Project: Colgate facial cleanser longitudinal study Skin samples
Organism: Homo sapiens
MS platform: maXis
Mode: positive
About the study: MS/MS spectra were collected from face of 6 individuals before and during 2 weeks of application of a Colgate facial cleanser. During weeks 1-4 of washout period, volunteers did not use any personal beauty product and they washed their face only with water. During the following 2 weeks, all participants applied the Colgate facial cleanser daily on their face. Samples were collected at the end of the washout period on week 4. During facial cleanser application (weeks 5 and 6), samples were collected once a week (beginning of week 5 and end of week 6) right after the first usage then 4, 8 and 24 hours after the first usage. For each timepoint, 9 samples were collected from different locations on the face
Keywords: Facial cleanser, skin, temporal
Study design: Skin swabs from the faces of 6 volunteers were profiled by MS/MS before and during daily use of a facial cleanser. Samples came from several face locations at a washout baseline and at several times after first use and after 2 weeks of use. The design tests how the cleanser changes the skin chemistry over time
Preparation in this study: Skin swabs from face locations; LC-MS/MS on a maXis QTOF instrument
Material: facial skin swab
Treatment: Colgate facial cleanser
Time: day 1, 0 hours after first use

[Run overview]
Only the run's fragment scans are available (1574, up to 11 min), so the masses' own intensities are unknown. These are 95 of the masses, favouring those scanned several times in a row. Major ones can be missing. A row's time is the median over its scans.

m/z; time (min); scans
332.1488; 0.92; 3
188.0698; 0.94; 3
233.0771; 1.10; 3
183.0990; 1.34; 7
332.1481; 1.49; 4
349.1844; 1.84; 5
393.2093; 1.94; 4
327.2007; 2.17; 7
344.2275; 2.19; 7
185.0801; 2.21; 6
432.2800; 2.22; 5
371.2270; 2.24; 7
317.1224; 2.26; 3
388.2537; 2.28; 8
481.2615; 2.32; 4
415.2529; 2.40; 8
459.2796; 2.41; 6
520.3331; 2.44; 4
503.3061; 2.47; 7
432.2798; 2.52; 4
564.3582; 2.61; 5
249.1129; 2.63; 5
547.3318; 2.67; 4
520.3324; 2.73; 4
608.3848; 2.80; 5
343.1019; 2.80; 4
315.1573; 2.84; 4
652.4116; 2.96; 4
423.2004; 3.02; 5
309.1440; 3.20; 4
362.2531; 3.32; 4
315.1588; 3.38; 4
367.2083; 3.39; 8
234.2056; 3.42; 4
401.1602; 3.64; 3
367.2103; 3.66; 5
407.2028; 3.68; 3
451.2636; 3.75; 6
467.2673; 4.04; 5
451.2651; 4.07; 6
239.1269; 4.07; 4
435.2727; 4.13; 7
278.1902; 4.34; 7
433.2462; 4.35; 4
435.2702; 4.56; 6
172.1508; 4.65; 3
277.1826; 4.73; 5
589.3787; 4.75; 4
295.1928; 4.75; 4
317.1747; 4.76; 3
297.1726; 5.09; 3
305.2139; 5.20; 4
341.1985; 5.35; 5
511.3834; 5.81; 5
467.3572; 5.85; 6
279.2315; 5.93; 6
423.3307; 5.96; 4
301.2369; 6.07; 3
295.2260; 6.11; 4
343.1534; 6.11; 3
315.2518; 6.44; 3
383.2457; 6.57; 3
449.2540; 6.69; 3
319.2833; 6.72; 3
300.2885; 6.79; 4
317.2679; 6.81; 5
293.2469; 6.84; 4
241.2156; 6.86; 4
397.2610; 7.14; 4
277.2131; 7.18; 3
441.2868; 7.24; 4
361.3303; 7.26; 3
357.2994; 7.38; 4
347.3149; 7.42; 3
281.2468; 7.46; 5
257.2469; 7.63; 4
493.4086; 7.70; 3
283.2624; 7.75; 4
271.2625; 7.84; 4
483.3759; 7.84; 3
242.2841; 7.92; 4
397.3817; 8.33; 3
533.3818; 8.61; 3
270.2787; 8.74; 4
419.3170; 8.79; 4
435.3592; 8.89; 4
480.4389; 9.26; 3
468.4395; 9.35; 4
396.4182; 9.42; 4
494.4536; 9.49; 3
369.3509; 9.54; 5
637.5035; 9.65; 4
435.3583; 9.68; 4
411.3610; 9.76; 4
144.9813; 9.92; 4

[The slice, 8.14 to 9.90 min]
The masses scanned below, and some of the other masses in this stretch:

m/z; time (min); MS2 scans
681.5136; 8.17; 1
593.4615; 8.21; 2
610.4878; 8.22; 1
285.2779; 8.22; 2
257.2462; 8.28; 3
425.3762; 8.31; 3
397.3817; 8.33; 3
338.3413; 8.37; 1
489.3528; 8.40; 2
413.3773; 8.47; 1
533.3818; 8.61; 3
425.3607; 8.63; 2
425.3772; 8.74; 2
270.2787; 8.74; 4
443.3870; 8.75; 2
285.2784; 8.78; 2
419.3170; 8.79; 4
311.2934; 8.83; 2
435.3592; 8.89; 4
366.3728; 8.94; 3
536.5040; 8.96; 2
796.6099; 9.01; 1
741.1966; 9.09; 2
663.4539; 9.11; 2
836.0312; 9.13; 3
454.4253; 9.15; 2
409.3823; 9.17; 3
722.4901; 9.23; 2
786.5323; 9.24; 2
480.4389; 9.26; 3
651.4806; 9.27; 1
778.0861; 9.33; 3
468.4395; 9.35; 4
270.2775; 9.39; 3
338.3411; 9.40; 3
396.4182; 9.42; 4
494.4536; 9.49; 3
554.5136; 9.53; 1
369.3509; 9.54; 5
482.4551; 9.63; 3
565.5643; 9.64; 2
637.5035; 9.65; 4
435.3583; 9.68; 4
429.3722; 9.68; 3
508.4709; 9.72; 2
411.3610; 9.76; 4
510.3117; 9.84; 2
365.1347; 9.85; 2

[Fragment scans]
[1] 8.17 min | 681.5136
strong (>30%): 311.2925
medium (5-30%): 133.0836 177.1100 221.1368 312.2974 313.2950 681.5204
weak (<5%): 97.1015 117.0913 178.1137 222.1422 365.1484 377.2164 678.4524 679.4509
C36H73O11+; most likely C36H72O11 as [M+H]+. No structure assigned. Class: Fatty Acyls.
Fragment ions:
- 221.1368: C10H21O5+
- 311.2925: C20H39O2+
- 681.5204: precursor
Ranked candidates for C36H72O11 [M+H]+:
- CCCCCCCCCCCCCCCCCC(=O)OCCOCCOCCOCCOCCOCCOCCOCCOCCO 47%
- not listed 53%

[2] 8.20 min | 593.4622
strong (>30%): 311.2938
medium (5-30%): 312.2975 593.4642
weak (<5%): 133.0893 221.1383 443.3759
Tentatively CCCCCCCCCCCCCCCCCC(=O)OCCOCCOCCOCCOCCOCCOCCO or a related isomer (C32H64O9, [M+H]+).
Fragment ions:
- 311.2938: C20H39O2+
- 593.4642: precursor

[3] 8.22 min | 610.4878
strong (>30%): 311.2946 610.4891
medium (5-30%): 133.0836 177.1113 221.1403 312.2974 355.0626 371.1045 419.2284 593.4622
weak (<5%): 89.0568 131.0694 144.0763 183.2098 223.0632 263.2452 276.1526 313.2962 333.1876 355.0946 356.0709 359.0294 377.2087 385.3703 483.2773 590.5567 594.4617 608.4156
Appears at about the same time as scan 2, and the two masses fit one molecule, C32H64O9, as [M+H]+ there and [M+NH4]+ here. That would make the ion C32H68NO9+.
Fragment ions:
- 311.2946: C20H39O2+
- 593.4622: C32H65O9+ loss of NH3
- 610.4891: precursor

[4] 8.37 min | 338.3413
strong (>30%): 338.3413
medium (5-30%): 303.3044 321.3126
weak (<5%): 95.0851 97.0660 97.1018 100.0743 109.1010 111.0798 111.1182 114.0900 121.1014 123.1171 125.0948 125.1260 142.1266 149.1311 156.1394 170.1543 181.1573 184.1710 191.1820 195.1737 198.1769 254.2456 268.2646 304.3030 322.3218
Ion formula C22H44NO+; adduct and structure open.
Fragment ions:
- 95.0851: C7H11+
- 97.1018: C7H13+
- 100.0743: C5H10NO+
- 109.1010: C8H13+
- 111.0798: C7H11O+
- 114.0900: C6H12NO+
- 121.1014: C9H13+
- 123.1171: C9H15+
- 125.0948: C8H13O+
- 149.1311: C11H17+
- 156.1394: C9H18NO+
- 170.1543: C10H20NO+
- 181.1573: C12H21O+
- 195.1737: C13H23O+
- 254.2456: C16H32NO+ loss of C6H12
- 268.2646: C17H34NO+ loss of C5H10
- 303.3044: C22H39+ loss of H2O + NH3
- 321.3126: C22H41O+ loss of NH3
- 338.3413: precursor

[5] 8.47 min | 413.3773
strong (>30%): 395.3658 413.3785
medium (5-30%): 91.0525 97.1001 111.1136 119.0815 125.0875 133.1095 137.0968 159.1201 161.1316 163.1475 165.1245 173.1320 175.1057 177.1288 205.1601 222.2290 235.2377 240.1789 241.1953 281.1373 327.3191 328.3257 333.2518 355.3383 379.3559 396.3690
Ion formula C29H49O+; adduct and structure open.
Fragment ions:
- 97.1001: C7H13+
- 137.0968: C9H13O+
- 161.1316: C12H17+
- 163.1475: C12H19+
- 173.1320: C13H17+
- 205.1601: C14H21O+
- 241.1953: C18H25+
- 355.3383: C26H43+ loss of C3H6O
- 395.3658: C29H47+ loss of H2O
- 413.3785: precursor
Ranked candidates for C29H48O [M+H]+:
- 24-Methylenelophenol, C=C(CCC(C)C1CCC2C3=CCC4C(C)C(O)CCC4(C)C3CCC21C)C(C)C 24%
- 4,4-dimethyl-8,14-cholestadien-3beta-ol, CC(C)CCCC(C)C1CC=C2C3=C(CCC21C)C1(C)CCC(O)C(C)(C)C1CC3 7%
- CC(C)C(C)CCC(C)C1CC=C2C3=C(CCC21C)C1(C)CCC(O)C(C)C1CC3 5%
- not listed 64%

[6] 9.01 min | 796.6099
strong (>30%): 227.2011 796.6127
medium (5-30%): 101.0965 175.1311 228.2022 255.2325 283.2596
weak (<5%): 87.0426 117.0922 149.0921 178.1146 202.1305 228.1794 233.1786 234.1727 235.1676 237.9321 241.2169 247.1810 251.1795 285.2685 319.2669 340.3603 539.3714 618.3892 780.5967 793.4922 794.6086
Tentatively CCCCCCCCCCCC(=O)OCCOCCOCCOCCOCCOCCOCCOCCOCCOC(=O)CCCCCCCCCCC or a related isomer (C42H82O12, [M+NH4]+). A better scan would help confirm this.
Fragment ions:
- 101.0965: C6H13O+
- 227.2011: C14H27O2+
- 255.2325: C16H31O2+
- 796.6127: precursor

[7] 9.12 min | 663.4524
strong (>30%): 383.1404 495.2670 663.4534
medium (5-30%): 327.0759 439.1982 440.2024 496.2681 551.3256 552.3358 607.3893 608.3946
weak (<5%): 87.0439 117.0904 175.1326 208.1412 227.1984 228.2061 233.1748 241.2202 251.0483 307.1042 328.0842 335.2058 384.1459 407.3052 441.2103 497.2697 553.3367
[M+H]+, C42H63O4P, CC(C)(C)c1ccc(OP(=O)(Oc2ccc(C(C)(C)C)cc2C(C)(C)C)Oc2ccc(C(C)(C)C)cc2C(C)(C)C)c(C(C)(C)C)c1, Tris(2,4-di-tert-butylphenyl)phosphate [level 2].
Fragment ions:
- 327.0759: C18H16O4P+
- 383.1404: C22H24O4P+
- 495.2670: C30H40O4P+
- 551.3256: C34H48O4P+
- 607.3893: C38H56O4P+ loss of C4H8
- 663.4534: precursor

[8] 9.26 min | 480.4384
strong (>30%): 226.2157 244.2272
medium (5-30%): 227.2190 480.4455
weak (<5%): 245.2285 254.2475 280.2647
Ion formula C30H58NO3+; adduct and structure open.
Fragment ions:
- 226.2157: C14H28NO+
- 244.2272: C14H30NO2+
- 254.2475: C16H32NO+
- 480.4455: precursor

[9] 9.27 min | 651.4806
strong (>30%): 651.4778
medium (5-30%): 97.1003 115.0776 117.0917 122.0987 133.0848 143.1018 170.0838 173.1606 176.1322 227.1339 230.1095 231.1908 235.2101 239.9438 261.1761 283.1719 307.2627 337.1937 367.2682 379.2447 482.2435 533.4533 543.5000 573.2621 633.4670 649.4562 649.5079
Precursor loses H2O to 633.4670. Small ions: 117.0917 C6H13O2+, 97.1003 C7H13+.

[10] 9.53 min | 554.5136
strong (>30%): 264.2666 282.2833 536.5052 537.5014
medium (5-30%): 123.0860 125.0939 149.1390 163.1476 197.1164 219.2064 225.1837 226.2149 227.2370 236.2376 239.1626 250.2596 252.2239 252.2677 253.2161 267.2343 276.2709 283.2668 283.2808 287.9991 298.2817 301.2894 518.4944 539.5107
Likely the lipid Cer 34:1;O3 (C34H67NO4, [M+H]+).
Fragment ions:
- 163.1476: C12H19+
- 197.1164: C11H17O3+
- 225.1837: C14H25O2+
- 226.2149: C14H28NO+
- 227.2370: C15H31O+
- 236.2376: C16H30N+
- 239.1626: C14H23O3+
- 252.2677: C17H34N+
- 253.2161: C16H29O2+
- 264.2666: C18H34N+
- 301.2894: C22H37+
- 518.4944: C34H64NO2+ loss of 2 H2O
- 536.5052: C34H66NO3+ loss of H2O

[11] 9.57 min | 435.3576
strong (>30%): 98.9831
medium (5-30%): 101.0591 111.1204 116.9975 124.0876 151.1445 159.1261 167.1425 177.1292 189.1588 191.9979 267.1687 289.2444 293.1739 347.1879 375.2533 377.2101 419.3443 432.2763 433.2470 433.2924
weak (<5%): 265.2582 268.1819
C24H52O4P+; most likely C24H51O4P as [M+H]+. No structure assigned.
Fragment ions:
- 98.9831: H4O4P+
- 167.1425: C11H19O+
Ranked candidates for C24H51O4P [M+H]+:
- Tris(2-ethylhexyl)phosphate, CCCCC(CC)COP(=O)(OCC(CC)CCCC)OCC(CC)CCCC 43%
- didodecyl hydrogen phosphate, CCCCCCCCCCCCOP(=O)(O)OCCCCCCCCCCCC 6%
- trioctyl phosphate, CCCCCCCCOP(=O)(OCCCCCCCC)OCCCCCCCC 3%
- not listed 48%

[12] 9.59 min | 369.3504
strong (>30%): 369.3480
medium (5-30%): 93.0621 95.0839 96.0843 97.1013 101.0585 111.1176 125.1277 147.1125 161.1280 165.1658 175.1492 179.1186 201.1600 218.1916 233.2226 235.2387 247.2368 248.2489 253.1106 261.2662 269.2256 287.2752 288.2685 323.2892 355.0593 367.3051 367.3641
Ion formula C27H45+; adduct and structure open. A better scan would help confirm this.

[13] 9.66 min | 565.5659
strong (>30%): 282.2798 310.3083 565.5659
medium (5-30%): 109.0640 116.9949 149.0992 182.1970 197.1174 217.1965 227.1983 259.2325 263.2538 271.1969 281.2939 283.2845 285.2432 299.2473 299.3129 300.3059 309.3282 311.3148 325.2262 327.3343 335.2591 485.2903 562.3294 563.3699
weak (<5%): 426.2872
Tentatively N-[2-(hexadecanoylamino)ethyl]octadecanamide, CCCCCCCCCCCCCCCCCC(=O)NCCNC(=O)CCCCCCCCCCCCCCC or a related isomer (C36H72N2O2, [M+H]+).
Fragment ions:
- 109.0640: C7H9O+
- 217.1965: C16H25+
- 281.2939: C18H37N2+
- 282.2798: C18H36NO+
- 309.3282: C20H41N2+
- 310.3083: C20H40NO+
- 327.3343: C20H43N2O+
- 565.5659: precursor

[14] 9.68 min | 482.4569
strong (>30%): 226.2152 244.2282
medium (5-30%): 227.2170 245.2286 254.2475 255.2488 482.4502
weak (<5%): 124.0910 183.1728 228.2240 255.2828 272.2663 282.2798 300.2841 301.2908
C30H60NO3+; most likely C30H59NO3 as [M+H]+. No structure assigned.
Fragment ions:
- 226.2152: C14H28NO+
- 244.2282: C14H30NO2+
- 254.2475: C16H32NO+
- 482.4502: precursor
Ranked candidates for C30H59NO3 [M+H]+:
- CCCCCCCCCCCCCCCC(=O)OCCNC(=O)CCCCCCCCCCC (in silico) 16%
- not listed 84%

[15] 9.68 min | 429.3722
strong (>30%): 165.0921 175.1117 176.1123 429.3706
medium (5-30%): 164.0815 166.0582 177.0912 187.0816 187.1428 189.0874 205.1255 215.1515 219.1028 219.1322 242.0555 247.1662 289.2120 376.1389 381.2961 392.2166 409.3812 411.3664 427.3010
Ion formula C29H49O2+; adduct and structure open.

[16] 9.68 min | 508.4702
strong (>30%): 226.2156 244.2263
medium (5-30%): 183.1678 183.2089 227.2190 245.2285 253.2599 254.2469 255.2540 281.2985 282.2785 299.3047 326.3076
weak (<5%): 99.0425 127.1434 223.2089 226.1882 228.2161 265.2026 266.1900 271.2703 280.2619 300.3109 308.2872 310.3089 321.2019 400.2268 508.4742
Likely the lipid Cer 32:2;O2 (C32H61NO3, [M+H]+).
Fragment ions:
- 183.2089: C13H27+
- 226.2156: C14H28NO+
- 244.2263: C14H30NO2+
- 254.2469: C16H32NO+
- 280.2619: C18H34NO+
- 282.2785: C18H36NO+
- 310.3089: C20H40NO+
- 508.4742: precursor

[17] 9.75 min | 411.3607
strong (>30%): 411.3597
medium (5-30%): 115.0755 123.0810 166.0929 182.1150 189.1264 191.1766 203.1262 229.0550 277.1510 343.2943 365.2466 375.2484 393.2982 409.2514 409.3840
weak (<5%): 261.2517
Best ion formula, uncertain: C29H47O+. A better scan would help confirm this.

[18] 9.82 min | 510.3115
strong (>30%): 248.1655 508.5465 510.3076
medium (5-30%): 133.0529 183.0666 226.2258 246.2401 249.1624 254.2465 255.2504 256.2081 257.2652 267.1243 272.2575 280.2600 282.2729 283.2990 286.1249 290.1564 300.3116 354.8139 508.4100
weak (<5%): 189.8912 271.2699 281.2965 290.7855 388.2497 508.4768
Best ion formula, uncertain: C33H40N3O2+. A better scan would help confirm this.

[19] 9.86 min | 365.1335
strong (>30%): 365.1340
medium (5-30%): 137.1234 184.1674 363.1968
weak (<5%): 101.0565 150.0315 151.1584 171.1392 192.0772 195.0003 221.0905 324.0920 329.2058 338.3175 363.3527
Best ion formula, uncertain: C20H22NaO5+. This ion alone may not settle the call.

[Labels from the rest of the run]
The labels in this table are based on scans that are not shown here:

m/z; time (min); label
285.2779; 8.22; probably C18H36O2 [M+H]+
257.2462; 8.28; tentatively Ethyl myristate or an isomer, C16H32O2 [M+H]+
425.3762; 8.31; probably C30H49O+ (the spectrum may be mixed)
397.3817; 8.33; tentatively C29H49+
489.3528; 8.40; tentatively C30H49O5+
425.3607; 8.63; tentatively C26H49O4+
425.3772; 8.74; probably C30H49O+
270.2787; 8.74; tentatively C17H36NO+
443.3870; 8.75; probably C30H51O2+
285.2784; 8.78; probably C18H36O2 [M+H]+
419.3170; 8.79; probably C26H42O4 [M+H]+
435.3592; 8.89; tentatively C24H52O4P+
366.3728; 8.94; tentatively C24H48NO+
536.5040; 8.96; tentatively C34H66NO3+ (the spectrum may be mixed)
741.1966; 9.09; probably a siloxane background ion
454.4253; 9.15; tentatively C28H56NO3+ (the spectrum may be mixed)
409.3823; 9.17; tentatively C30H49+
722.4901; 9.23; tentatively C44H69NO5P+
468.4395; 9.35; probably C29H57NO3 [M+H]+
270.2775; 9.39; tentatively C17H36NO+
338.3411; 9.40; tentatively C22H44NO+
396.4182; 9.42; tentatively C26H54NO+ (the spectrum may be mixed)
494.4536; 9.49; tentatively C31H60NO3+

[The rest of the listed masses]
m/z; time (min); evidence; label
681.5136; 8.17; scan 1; probably C36H72O11 [M+H]+
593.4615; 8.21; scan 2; tentatively CCCCCCCCCCCCCCCCCC(=O)OCCOCCOCCOCCOCCOCCOCCO or an isomer, C32H64O9 [M+H]+, usually a lab contaminant
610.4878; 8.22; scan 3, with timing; probably [M+NH4]+ of the molecule that gives 593.4615 (tentatively CCCCCCCCCCCCCCCCCC(=O)OCCOCCOCCOCCOCCOCCOCCO or an isomer), usually a lab contaminant
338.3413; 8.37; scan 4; C22H44NO+
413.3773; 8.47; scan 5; C29H49O+
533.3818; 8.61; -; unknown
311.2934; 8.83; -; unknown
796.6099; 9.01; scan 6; tentatively CCCCCCCCCCCC(=O)OCCOCCOCCOCCOCCOCCOCCOCCOCCOC(=O)CCCCCCCCCCC or an isomer, C42H82O12 [M+NH4]+, usually a lab contaminant
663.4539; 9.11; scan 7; putatively Tris(2,4-di-tert-butylphenyl)phosphate, C42H63O4P [M+H]+, usually a lab contaminant
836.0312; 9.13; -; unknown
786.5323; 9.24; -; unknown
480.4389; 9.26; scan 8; C30H58NO3+
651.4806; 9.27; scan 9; unknown
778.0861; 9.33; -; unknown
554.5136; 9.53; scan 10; likely Cer 34:1;O3, C34H67NO4 [M+H]+
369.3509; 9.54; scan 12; probably C27H45+
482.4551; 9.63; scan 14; probably C30H59NO3 [M+H]+
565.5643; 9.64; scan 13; tentatively N-[2-(hexadecanoylamino)ethyl]octadecanamide or an isomer, C36H72N2O2 [M+H]+, usually a lab contaminant
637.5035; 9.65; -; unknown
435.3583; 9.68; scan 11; probably C24H51O4P [M+H]+
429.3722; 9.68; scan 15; probably C29H49O2+
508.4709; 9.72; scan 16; likely Cer 32:2;O2, C32H61NO3 [M+H]+
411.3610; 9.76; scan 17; tentatively C29H47O+
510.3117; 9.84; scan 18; tentatively C33H40N3O2+
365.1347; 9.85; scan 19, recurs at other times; tentatively C20H22NaO5+ (perhaps background, or a peak's tail)

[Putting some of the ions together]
- At 8.21 min, 2 masses probably come from one molecule, tentatively CCCCCCCCCCCCCCCCCC(=O)OCCOCCOCCOCCOCCOCCOCCO or an isomer (C32H64O9), usually a lab contaminant: 593.4615 [M+H]+ and 610.4878 [M+NH4]+.